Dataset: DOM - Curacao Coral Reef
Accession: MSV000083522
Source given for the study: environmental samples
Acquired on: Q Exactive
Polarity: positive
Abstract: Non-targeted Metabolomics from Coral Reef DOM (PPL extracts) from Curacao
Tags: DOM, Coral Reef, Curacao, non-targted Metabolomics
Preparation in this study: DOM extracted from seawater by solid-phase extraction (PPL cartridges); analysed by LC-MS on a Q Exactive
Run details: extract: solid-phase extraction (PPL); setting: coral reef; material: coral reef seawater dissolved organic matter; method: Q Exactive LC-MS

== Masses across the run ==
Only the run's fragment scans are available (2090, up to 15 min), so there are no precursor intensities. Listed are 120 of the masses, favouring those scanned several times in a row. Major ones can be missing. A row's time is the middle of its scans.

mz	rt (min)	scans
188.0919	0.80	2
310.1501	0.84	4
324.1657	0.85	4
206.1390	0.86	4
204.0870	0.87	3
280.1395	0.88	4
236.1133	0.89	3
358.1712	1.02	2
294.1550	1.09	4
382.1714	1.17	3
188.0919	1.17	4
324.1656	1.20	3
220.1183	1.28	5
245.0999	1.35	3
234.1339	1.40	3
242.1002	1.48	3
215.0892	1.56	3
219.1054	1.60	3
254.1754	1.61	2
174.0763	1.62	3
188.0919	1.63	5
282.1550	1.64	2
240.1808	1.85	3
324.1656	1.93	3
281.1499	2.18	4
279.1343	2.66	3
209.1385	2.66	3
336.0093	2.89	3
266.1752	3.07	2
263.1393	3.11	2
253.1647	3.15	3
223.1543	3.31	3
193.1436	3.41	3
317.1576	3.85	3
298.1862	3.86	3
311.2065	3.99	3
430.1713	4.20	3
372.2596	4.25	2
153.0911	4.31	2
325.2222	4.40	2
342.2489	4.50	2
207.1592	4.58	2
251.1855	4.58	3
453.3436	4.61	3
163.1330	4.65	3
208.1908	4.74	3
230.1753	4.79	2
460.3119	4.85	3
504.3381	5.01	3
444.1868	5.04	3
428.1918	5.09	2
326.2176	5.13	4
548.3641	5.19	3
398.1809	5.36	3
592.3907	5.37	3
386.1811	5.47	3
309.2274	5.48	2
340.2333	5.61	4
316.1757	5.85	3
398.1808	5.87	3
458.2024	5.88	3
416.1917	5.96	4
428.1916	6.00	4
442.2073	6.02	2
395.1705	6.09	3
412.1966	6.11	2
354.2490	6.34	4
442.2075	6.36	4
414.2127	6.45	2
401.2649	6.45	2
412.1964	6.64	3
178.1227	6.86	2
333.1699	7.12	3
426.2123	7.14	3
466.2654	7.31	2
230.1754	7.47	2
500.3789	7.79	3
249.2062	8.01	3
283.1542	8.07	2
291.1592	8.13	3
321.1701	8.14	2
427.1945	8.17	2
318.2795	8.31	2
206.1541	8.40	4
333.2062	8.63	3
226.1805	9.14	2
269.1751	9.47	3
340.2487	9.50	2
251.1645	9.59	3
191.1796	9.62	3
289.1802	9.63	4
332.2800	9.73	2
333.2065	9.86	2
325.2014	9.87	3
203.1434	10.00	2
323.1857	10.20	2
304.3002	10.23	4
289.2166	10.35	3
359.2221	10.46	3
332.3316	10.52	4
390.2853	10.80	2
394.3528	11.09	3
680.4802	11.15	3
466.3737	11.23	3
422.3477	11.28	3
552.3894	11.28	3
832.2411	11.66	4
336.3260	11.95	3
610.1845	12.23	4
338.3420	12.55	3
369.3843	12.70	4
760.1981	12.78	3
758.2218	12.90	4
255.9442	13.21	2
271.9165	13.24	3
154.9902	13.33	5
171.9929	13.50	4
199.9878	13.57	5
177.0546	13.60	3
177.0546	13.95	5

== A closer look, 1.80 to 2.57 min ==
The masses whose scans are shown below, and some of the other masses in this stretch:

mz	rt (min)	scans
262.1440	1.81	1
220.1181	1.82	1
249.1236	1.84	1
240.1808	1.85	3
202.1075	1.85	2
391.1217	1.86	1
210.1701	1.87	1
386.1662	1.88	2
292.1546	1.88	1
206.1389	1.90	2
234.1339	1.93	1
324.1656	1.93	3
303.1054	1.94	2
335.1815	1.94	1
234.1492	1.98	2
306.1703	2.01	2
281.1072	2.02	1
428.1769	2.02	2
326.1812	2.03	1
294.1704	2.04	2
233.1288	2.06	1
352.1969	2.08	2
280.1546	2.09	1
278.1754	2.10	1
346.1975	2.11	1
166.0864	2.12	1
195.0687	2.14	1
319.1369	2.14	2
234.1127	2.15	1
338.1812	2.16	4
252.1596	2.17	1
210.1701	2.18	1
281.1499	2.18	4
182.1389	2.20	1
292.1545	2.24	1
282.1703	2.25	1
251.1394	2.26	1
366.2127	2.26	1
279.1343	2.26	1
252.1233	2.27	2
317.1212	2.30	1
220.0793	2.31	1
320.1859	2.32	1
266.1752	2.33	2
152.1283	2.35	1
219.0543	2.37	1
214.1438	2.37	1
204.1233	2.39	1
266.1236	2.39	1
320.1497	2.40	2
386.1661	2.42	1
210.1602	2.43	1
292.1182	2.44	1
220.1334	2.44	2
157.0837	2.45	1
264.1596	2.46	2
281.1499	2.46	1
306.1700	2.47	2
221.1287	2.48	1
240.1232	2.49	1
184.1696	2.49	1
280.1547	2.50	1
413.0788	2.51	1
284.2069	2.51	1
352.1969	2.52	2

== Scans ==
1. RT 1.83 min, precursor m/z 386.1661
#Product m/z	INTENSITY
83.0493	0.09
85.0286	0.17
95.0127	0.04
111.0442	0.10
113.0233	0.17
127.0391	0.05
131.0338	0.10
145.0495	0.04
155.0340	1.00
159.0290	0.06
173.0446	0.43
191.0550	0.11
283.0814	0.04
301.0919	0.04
Likely formula C14H24O11 ([M+NH4]+, ion C14H28NO11+). Confidence 0.98.
Peak formulas, by exact mass:
- 83.0493: C5H7O+
- 85.0286: C4H5O2+
- 111.0442: C6H7O2+
- 113.0233: C5H5O3+
- 127.0391: C6H7O3+
- 131.0338: C5H7O4+
- 145.0495: C6H9O4+
- 155.0340: C7H7O4+
- 159.0290: C6H7O5+
- 173.0446: C7H9O5+
- 191.0550: C7H11O6+

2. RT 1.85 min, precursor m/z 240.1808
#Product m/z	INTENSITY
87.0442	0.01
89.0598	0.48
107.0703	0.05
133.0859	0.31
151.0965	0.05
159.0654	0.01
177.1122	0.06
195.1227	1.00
[M+NH4]+ of C10H22O5, probably 3,6,9,12-Tetraoxatetradecan-1-ol, CCOCCOCCOCCOCCO. Confidence 0.73.
Peak formulas, by exact mass:
- 89.0598: C4H9O2+
- 107.0703: C4H11O3+
- 151.0965: C6H15O4+ (C4H11NO lost)
- 177.1122: C8H17O4+
- 195.1227: C8H19O5+ (C2H7N lost)
Possible structures for C10H22O5 [M+NH4]+ (probability):
- 0.73 3,6,9,12-Tetraoxatetradecan-1-ol, CCOCCOCCOCCOCCO
- 0.27 none of these

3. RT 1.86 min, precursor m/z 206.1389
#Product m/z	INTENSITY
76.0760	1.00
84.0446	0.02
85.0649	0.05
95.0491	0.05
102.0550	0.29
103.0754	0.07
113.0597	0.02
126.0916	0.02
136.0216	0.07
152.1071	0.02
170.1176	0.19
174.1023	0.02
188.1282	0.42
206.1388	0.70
Dexpanthenol, C9H19NO4, [M+H]+, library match (level 2). SMILES CC(C)(CO)C(O)C(=O)NCCCO.
Peak formulas, by exact mass:
- 76.0760: C3H10NO+
- 84.0446: C4H6NO+
- 85.0649: C5H9O+
- 95.0491: C6H7O+
- 102.0550: C4H8NO2+
- 103.0754: C5H11O2+
- 113.0597: C6H9O2+
- 152.1071: C9H14NO+ (3 H2O lost)
- 170.1176: C9H16NO2+ (2 H2O lost)
- 188.1282: C9H18NO3+ (H2O lost)
- 206.1388: C9H20NO4+ (precursor)

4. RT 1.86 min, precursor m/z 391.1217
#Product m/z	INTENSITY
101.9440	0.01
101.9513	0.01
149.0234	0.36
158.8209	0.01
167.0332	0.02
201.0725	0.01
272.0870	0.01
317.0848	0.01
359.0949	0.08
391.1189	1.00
Comes out with scan 1, and together they fit one molecule, C14H24O11, as [M+NH4]+ there and [M+Na]+ here. So this ion is probably C14H24NaO11+.
Peak formulas, by exact mass:
- 149.0234: C8H5O3+
- 167.0332: C8H7O4+
- 359.0949: C13H20NaO10+ (CH4O lost)
- 391.1189: C14H24NaO11+ (precursor)

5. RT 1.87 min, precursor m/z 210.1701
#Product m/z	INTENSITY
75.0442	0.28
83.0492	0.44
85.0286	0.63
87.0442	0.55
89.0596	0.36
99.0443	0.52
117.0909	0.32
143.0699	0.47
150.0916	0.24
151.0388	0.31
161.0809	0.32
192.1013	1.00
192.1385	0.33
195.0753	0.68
Best ion formula, uncertain: C9H24NO4+. The call may need more than this one scan.

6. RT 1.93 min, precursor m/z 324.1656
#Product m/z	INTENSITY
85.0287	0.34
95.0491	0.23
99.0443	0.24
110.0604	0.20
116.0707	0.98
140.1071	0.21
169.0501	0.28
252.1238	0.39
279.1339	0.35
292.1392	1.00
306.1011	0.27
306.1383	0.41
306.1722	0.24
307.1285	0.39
Best ion formula, uncertain: C13H26NO8+. This ion alone may not settle the call. Confidence 0.69.
Peak formulas, by exact mass:
- 85.0287: C4H5O2+
- 95.0491: C6H7O+
- 99.0443: C5H7O2+
- 110.0604: C6H8NO+
- 116.0707: C5H10NO2+
- 140.1071: C8H14NO+
- 169.0501: C8H9O4+
- 252.1238: C13H18NO4+
- 292.1392: C12H22NO7+ (CH4O lost)

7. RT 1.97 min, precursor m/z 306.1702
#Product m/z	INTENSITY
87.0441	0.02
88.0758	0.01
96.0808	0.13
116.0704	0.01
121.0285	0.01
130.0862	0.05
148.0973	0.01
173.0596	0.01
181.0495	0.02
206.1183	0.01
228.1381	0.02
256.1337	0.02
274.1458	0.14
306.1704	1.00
Composition C17H24NO4+; not identified further. Confidence 0.90.
Peak formulas, by exact mass:
- 87.0441: C4H7O2+
- 88.0758: C4H10NO+
- 96.0808: C6H10N+
- 116.0704: C5H10NO2+
- 121.0285: C7H5O2+
- 130.0862: C6H12NO2+
- 148.0973: C6H14NO3+
- 173.0596: C11H9O2+
- 181.0495: C9H9O4+
- 206.1183: C12H16NO2+
- 228.1381: C15H18NO+ (C2H6O3 lost)
- 256.1337: C16H18NO2+
- 306.1704: C17H24NO4+ (precursor)

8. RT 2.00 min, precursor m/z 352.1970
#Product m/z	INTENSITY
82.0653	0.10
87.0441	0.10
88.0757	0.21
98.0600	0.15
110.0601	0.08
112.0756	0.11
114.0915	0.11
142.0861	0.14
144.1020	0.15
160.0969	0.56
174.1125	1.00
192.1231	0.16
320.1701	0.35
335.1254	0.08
Likely formula C15H29NO8 ([M+H]+, ion C15H30NO8+). Confidence 0.73.
Peak formulas, by exact mass:
- 82.0653: C5H8N+
- 87.0441: C4H7O2+
- 88.0757: C4H10NO+
- 98.0600: C5H8NO+
- 110.0601: C6H8NO+
- 112.0756: C6H10NO+
- 114.0915: C6H12NO+
- 142.0861: C7H12NO2+
- 144.1020: C7H14NO2+
- 160.0969: C7H14NO3+
- 174.1125: C8H16NO3+
- 192.1231: C8H18NO4+
- 320.1701: C14H26NO7+ (CH4O lost)

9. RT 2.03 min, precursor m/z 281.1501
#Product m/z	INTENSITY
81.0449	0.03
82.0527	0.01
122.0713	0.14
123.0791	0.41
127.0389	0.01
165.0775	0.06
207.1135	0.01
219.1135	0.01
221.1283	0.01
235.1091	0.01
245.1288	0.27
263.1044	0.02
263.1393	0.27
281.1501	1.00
Composition C14H21N2O4+; not identified further. Confidence 1.00.
Peak formulas, by exact mass:
- 81.0449: C4H5N2+
- 165.0775: C9H11NO2+•
- 245.1288: C14H17N2O2+ (2 H2O lost)
- 263.1393: C14H19N2O3+ (H2O lost)
- 281.1501: C14H21N2O4+ (precursor)

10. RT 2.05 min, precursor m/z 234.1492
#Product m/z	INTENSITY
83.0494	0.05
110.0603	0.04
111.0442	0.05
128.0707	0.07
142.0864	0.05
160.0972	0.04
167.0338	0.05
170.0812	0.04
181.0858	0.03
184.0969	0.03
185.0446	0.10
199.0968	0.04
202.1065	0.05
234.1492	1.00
Composition C14H20NO2+; not identified further. This scan alone may not settle the call.

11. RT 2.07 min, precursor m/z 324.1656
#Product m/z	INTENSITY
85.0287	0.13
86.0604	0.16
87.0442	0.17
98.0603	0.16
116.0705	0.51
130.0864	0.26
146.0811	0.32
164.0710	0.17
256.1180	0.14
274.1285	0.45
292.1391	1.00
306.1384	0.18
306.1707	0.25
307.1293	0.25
Best ion formula, uncertain: C13H26NO8+. Confidence 0.67.
Peak formulas, by exact mass:
- 85.0287: C4H5O2+
- 86.0604: C4H8NO+
- 87.0442: C4H7O2+
- 98.0603: C5H8NO+
- 116.0705: C5H10NO2+
- 130.0864: C6H12NO2+
- 146.0811: C6H12NO3+
- 164.0710: C9H10NO2+
- 256.1180: C12H18NO5+
- 274.1285: C12H20NO6+
- 292.1391: C12H22NO7+ (CH4O lost)

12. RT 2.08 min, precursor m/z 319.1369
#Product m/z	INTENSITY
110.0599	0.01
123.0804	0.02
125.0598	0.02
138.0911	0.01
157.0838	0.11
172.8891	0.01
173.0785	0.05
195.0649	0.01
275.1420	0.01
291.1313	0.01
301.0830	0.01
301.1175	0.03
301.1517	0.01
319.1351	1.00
Best ion formula, uncertain: C12H24NaO8+. Confidence 0.55.
Peak formulas, by exact mass:
- 123.0804: C8H11O+
- 125.0598: C7H9O2+
- 157.0838: C6H14NaO3+
- 173.0785: C6H14NaO4+
- 195.0649: C10H11O4+
- 319.1351: C12H24NaO8+ (precursor)

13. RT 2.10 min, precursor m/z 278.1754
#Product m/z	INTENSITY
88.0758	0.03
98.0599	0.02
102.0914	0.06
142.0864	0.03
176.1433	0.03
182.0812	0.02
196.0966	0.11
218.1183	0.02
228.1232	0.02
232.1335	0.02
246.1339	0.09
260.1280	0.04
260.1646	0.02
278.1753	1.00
Likely formula C16H23NO3 ([M+H]+, ion C16H24NO3+). Confidence 0.84.
Peak formulas, by exact mass:
- 88.0758: C4H10NO+
- 98.0599: C5H8NO+
- 102.0914: C5H12NO+
- 142.0864: C7H12NO2+
- 176.1433: C12H18N+
- 182.0812: C9H12NO3+ (C7H12 lost)
- 196.0966: C10H14NO3+ (C6H10 lost)
- 218.1183: C13H16NO2+ (C3H8O lost)
- 232.1335: C14H18NO2+ (C2H6O lost)
- 260.1646: C16H22NO2+ (H2O lost)
- 278.1753: C16H24NO3+ (precursor)

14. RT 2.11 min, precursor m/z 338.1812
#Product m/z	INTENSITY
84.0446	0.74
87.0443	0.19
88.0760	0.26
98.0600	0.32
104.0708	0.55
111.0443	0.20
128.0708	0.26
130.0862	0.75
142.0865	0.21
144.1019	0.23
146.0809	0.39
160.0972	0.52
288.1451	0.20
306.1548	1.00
Likely formula C14H27NO8 ([M+H]+, ion C14H28NO8+). Confidence 0.81.
Peak formulas, by exact mass:
- 84.0446: C4H6NO+
- 87.0443: C4H7O2+
- 88.0760: C4H10NO+
- 98.0600: C5H8NO+
- 104.0708: C4H10NO2+
- 111.0443: C6H7O2+
- 128.0708: C6H10NO2+
- 130.0862: C6H12NO2+
- 142.0865: C7H12NO2+
- 144.1019: C7H14NO2+
- 146.0809: C6H12NO3+
- 160.0972: C7H14NO3+
- 288.1451: C13H22NO6+
- 306.1548: C13H24NO7+ (CH4O lost)

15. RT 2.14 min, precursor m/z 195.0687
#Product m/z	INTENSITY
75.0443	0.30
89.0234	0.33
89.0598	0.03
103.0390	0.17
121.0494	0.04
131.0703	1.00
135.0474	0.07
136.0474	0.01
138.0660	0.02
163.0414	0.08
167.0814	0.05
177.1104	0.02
Likely formula C7H14O4S ([M+H]+, ion C7H15O4S+). Confidence 0.83.
Peak formulas, by exact mass:
- 75.0443: C3H7O2+
- 89.0234: C3H5O3+
- 103.0390: C4H7O3+ (C3H8OS lost)
- 121.0494: C4H9O4+ (C3H6S lost)
- 131.0703: C6H11O3+ (CH4OS lost)
- 135.0474: C5H11O2S+ (C2H4O2 lost)
- 163.0414: C6H11O3S+ (CH4O lost)

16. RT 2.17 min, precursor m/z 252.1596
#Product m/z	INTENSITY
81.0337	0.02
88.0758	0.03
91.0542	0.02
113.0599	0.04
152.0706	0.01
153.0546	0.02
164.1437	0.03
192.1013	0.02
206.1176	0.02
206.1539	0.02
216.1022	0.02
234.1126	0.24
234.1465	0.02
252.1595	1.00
Best ion formula, uncertain: C14H22NO3+.

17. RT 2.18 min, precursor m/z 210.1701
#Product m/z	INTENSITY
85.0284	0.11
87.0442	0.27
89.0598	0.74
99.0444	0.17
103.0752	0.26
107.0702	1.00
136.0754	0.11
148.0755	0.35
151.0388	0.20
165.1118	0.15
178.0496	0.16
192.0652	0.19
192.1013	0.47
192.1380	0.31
Best ion formula, uncertain: C9H24NO4+. The call may need more than this one scan. Confidence 0.83.
Peak formulas, by exact mass:
- 85.0284: C4H5O2+
- 87.0442: C4H7O2+
- 89.0598: C4H9O2+
- 99.0444: C5H7O2+
- 103.0752: C5H11O2+
- 107.0702: C4H11O3+
- 165.1118: C7H17O4+ (C2H7N lost)

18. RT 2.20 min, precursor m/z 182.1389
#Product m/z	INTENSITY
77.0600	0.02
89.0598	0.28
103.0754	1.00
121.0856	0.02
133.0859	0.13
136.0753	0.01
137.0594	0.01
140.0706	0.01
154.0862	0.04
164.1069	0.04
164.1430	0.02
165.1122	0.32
[M+NH4]+ of C7H16O4, probably Triethylene glycol monomethyl ether, COCCOCCOCCO. Confidence 0.80.
Peak formulas, by exact mass:
- 89.0598: C4H9O2+
- 103.0754: C5H11O2+
- 133.0859: C6H13O3+
- 165.1122: C7H17O4+ (NH3 lost)
Possible structures for C7H16O4 [M+NH4]+ (probability):
- 0.80 Triethylene glycol monomethyl ether, COCCOCCOCCO
- 0.20 none of these

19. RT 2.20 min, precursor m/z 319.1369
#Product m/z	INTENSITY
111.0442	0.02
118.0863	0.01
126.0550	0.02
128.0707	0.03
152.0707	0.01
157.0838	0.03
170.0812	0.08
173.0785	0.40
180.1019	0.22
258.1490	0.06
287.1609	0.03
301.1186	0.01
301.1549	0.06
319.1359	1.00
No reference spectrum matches. No confident formula. Mass differences fit C6H10O4 to 173.0785. Fragments with one fitting formula: 170.0812 C8H12NO3+, 128.0707 C6H10NO2+, 111.0442 C6H7O2+.

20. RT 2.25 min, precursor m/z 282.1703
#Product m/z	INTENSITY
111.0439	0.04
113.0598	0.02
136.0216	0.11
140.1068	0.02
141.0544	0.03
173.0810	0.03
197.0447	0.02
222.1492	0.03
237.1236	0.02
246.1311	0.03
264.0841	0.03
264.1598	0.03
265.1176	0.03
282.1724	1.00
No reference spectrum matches. No confident formula. Mass differences fit H2O to 264.1598, C2H4O2 to 222.1492. Fragments with one fitting formula: 173.0810 C8H13O4+, 141.0544 C7H9O3+, 140.1068 C8H14NO+, 113.0598 C6H9O2+, 111.0439 C6H7O2+.

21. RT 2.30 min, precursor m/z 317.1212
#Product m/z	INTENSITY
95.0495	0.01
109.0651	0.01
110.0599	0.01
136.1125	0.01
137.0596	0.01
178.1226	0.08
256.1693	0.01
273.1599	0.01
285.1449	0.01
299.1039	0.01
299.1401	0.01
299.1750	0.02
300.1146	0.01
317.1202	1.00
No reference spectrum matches. No confident formula. Fragments with one fitting formula: 136.1125 C9H14N+, 110.0599 C6H8NO+, 109.0651 C7H9O+, 95.0495 C6H7O+.

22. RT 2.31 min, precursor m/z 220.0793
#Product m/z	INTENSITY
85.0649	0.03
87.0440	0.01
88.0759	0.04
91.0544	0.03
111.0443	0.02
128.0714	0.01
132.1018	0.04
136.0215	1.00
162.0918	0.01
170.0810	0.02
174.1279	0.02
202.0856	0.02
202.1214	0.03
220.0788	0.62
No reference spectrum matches. Tentative formulas, best first: C12H14NOS+, score 0.87.

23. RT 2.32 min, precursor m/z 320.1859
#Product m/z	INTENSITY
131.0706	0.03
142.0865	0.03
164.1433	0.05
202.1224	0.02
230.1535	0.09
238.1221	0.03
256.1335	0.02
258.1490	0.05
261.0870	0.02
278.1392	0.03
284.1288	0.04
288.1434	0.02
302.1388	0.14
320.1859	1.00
Composition C18H26NO4+; not identified further. This scan alone may not settle the call. Confidence 0.95.
Peak formulas, by exact mass:
- 131.0706: C6H11O3+
- 142.0865: C7H12NO2+
- 164.1433: C11H18N+
- 202.1224: C13H16NO+
- 230.1535: C15H20NO+ (C3H6O3 lost)
- 238.1221: C16H16NO+
- 256.1335: C16H18NO2+
- 258.1490: C16H20NO2+ (C2H6O2 lost)
- 278.1392: C15H20NO4+ (C3H6 lost)
- 320.1859: C18H26NO4+ (precursor)

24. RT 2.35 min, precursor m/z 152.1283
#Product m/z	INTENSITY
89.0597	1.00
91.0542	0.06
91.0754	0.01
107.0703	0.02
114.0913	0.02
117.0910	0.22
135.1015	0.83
[M+NH4]+ of C6H14O3, probably 2-(2-Ethoxyethoxy)ethanol, CCOCCOCCO. Confidence 0.77. Likely class: Organooxygen compounds.
Peak formulas, by exact mass:
- 89.0597: C4H9O2+
- 117.0910: C6H13O2+ (H2O + NH3 lost)
- 135.1015: C6H15O3+ (NH3 lost)
Possible structures for C6H14O3 [M+NH4]+ (probability):
- 0.77 2-(2-Ethoxyethoxy)ethanol, CCOCCOCCO
- 0.23 none of these

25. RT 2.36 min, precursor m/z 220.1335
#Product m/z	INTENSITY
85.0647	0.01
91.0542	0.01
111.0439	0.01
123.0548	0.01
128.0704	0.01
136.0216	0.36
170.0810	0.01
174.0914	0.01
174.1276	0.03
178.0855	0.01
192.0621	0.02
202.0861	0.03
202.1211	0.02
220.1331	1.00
Composition C13H18NO2+; not identified further.

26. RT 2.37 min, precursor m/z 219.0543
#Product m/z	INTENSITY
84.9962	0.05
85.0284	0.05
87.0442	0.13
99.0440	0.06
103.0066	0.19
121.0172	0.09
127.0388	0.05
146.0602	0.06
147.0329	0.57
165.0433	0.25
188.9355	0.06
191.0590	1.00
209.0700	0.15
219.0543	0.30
Probably not a sample metabolite as such: calcium adduct ion, CaC7H15O5+. Confidence 0.77.

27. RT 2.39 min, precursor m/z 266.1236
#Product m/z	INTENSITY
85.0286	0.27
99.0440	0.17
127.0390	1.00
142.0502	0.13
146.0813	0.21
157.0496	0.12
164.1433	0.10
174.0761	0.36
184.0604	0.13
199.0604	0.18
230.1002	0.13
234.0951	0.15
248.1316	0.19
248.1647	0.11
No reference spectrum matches. No confident formula. Fragments with one fitting formula: 174.0761 C7H12NO4+, 146.0813 C6H12NO3+, 99.0440 C5H7O2+, 85.0286 C4H5O2+.

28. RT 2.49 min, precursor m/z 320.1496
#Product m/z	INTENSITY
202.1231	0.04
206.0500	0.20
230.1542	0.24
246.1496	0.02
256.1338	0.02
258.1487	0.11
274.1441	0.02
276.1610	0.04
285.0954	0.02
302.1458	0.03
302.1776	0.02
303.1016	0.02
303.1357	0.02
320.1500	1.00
Best ion formula, uncertain: C17H22NO5+. Confidence 0.80.
Peak formulas, by exact mass:
- 202.1231: C13H16NO+
- 230.1542: C15H20NO+ (C2H2O4 lost)
- 246.1496: C15H20NO2+ (C2H2O3 lost)
- 256.1338: C16H18NO2+ (CH2O2 + H2O lost)
- 258.1487: C16H20NO2+ (CH2O3 lost)
- 274.1441: C16H20NO3+ (CH2O2 lost)
- 320.1500: C17H22NO5+ (precursor)

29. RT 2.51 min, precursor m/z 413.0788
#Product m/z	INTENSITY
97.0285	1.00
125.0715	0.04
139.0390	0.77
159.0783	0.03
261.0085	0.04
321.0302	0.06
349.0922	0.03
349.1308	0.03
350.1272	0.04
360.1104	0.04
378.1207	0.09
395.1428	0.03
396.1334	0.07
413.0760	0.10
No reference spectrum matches. No confident formula. Fragments with one fitting formula: 139.0390 C7H7O3+, 97.0285 C5H5O2+.

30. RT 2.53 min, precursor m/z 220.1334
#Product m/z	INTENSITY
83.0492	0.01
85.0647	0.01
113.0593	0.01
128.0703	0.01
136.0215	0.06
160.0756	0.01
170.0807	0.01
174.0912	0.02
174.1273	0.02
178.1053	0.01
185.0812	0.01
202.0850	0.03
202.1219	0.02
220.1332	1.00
Likely formula C13H17NO2 ([M+H]+, ion C13H18NO2+). Confidence 0.86.
Peak formulas, by exact mass:
- 83.0492: C5H7O+
- 85.0647: C5H9O+
- 113.0593: C6H9O2+
- 128.0703: C6H10NO2+ (C7H8 lost)
- 160.0756: C10H10NO+ (C3H8O lost)
- 174.0912: C11H12NO+ (C2H6O lost)
- 174.1273: C12H16N+ (CH2O2 lost)
- 202.1219: C13H16NO+ (H2O lost)
- 220.1332: C13H18NO2+ (precursor)
Possible structures for C13H17NO2 [M+H]+ (probability):
- 0.04 alminoprofen, C=C(C)CNc1ccc(C(C)C(=O)O)cc1
- 0.04 Pethidinic acid, CN1CCC(C(=O)O)(c2ccccc2)CC1
- 0.03 O=C1C=C2CCC3CC2(O1)C1CCCCN31
- 0.89 none of these

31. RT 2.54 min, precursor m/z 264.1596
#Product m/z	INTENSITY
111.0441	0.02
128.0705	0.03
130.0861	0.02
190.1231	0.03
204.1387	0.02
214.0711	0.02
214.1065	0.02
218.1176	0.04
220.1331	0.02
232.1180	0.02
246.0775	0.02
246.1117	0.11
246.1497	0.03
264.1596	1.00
Best ion formula, uncertain: C15H22NO3+. Confidence 0.81.
Peak formulas, by exact mass:
- 111.0441: C6H7O2+
- 128.0705: C6H10NO2+
- 130.0861: C6H12NO2+
- 190.1231: C12H16NO+ (C3H6O2 lost)
- 204.1387: C13H18NO+ (C2H4O2 lost)
- 218.1176: C13H16NO2+ (C2H6O lost)
- 220.1331: C13H18NO2+ (C2H4O lost)
- 246.1497: C15H20NO2+ (H2O lost)
- 264.1596: C15H22NO3+ (precursor)

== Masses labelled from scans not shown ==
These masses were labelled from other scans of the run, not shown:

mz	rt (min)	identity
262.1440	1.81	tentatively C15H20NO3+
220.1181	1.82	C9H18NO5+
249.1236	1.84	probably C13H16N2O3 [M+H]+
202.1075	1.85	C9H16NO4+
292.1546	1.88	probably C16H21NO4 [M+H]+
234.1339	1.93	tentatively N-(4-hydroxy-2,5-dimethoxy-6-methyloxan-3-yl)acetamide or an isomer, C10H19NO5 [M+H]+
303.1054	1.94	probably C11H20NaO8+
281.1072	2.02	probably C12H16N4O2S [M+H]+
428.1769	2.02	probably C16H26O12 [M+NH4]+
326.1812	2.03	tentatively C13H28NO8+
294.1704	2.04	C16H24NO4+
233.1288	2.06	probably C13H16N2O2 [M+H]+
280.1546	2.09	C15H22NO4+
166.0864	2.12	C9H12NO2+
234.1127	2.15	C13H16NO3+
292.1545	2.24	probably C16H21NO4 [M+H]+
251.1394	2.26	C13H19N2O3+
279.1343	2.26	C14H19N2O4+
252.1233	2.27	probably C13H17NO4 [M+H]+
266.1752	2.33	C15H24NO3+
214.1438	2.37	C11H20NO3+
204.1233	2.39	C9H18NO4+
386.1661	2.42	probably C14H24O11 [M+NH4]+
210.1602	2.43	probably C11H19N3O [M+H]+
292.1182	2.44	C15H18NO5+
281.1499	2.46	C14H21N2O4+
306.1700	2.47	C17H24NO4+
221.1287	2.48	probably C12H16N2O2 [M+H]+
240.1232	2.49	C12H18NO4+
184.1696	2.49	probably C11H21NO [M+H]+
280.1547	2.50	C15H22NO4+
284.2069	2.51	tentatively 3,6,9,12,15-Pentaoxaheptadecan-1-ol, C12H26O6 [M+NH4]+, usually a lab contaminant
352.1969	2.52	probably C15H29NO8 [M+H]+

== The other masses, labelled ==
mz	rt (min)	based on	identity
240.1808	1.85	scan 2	likely 3,6,9,12-Tetraoxatetradecan-1-ol, C10H22O5 [M+NH4]+, usually a lab contaminant
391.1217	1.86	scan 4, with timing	probably [M+Na]+ of the molecule that gives 386.1662 (C14H24O11)
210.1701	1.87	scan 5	tentatively C9H24NO4+
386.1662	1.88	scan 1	probably C14H24O11 [M+NH4]+
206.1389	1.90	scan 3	putatively Dexpanthenol, C9H19NO4 [M+H]+
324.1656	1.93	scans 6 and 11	tentatively C13H26NO8+
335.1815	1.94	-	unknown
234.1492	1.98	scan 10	probably C14H20NO2+
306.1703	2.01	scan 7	C17H24NO4+
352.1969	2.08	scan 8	probably C15H29NO8 [M+H]+
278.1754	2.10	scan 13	probably C16H23NO3 [M+H]+
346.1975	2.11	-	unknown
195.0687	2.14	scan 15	probably C7H14O4S [M+H]+
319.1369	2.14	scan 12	tentatively C12H24NaO8+
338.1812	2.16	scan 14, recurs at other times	probably C14H27NO8 [M+H]+ (perhaps background, or a peak's tail)
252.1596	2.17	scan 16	tentatively C14H22NO3+
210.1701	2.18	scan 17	tentatively C9H24NO4+
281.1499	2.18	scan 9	C14H21N2O4+
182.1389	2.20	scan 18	likely Triethylene glycol monomethyl ether, C7H16O4 [M+NH4]+, usually a lab contaminant
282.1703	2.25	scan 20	unknown
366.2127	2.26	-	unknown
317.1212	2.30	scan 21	unknown
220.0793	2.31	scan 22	unknown
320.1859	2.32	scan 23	probably C18H26NO4+
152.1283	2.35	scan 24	likely 2-(2-Ethoxyethoxy)ethanol, C6H14O3 [M+NH4]+, usually a lab contaminant
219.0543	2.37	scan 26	probably a calcium adduct ion
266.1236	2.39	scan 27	unknown
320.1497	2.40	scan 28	tentatively C17H22NO5+
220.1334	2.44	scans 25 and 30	probably C13H17NO2 [M+H]+
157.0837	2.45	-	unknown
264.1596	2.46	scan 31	tentatively C15H22NO3+
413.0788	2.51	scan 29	unknown

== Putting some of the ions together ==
- At 1.88 min, 2 masses probably come from one molecule, C14H24O11: 386.1662 [M+NH4]+ and 391.1217 [M+Na]+.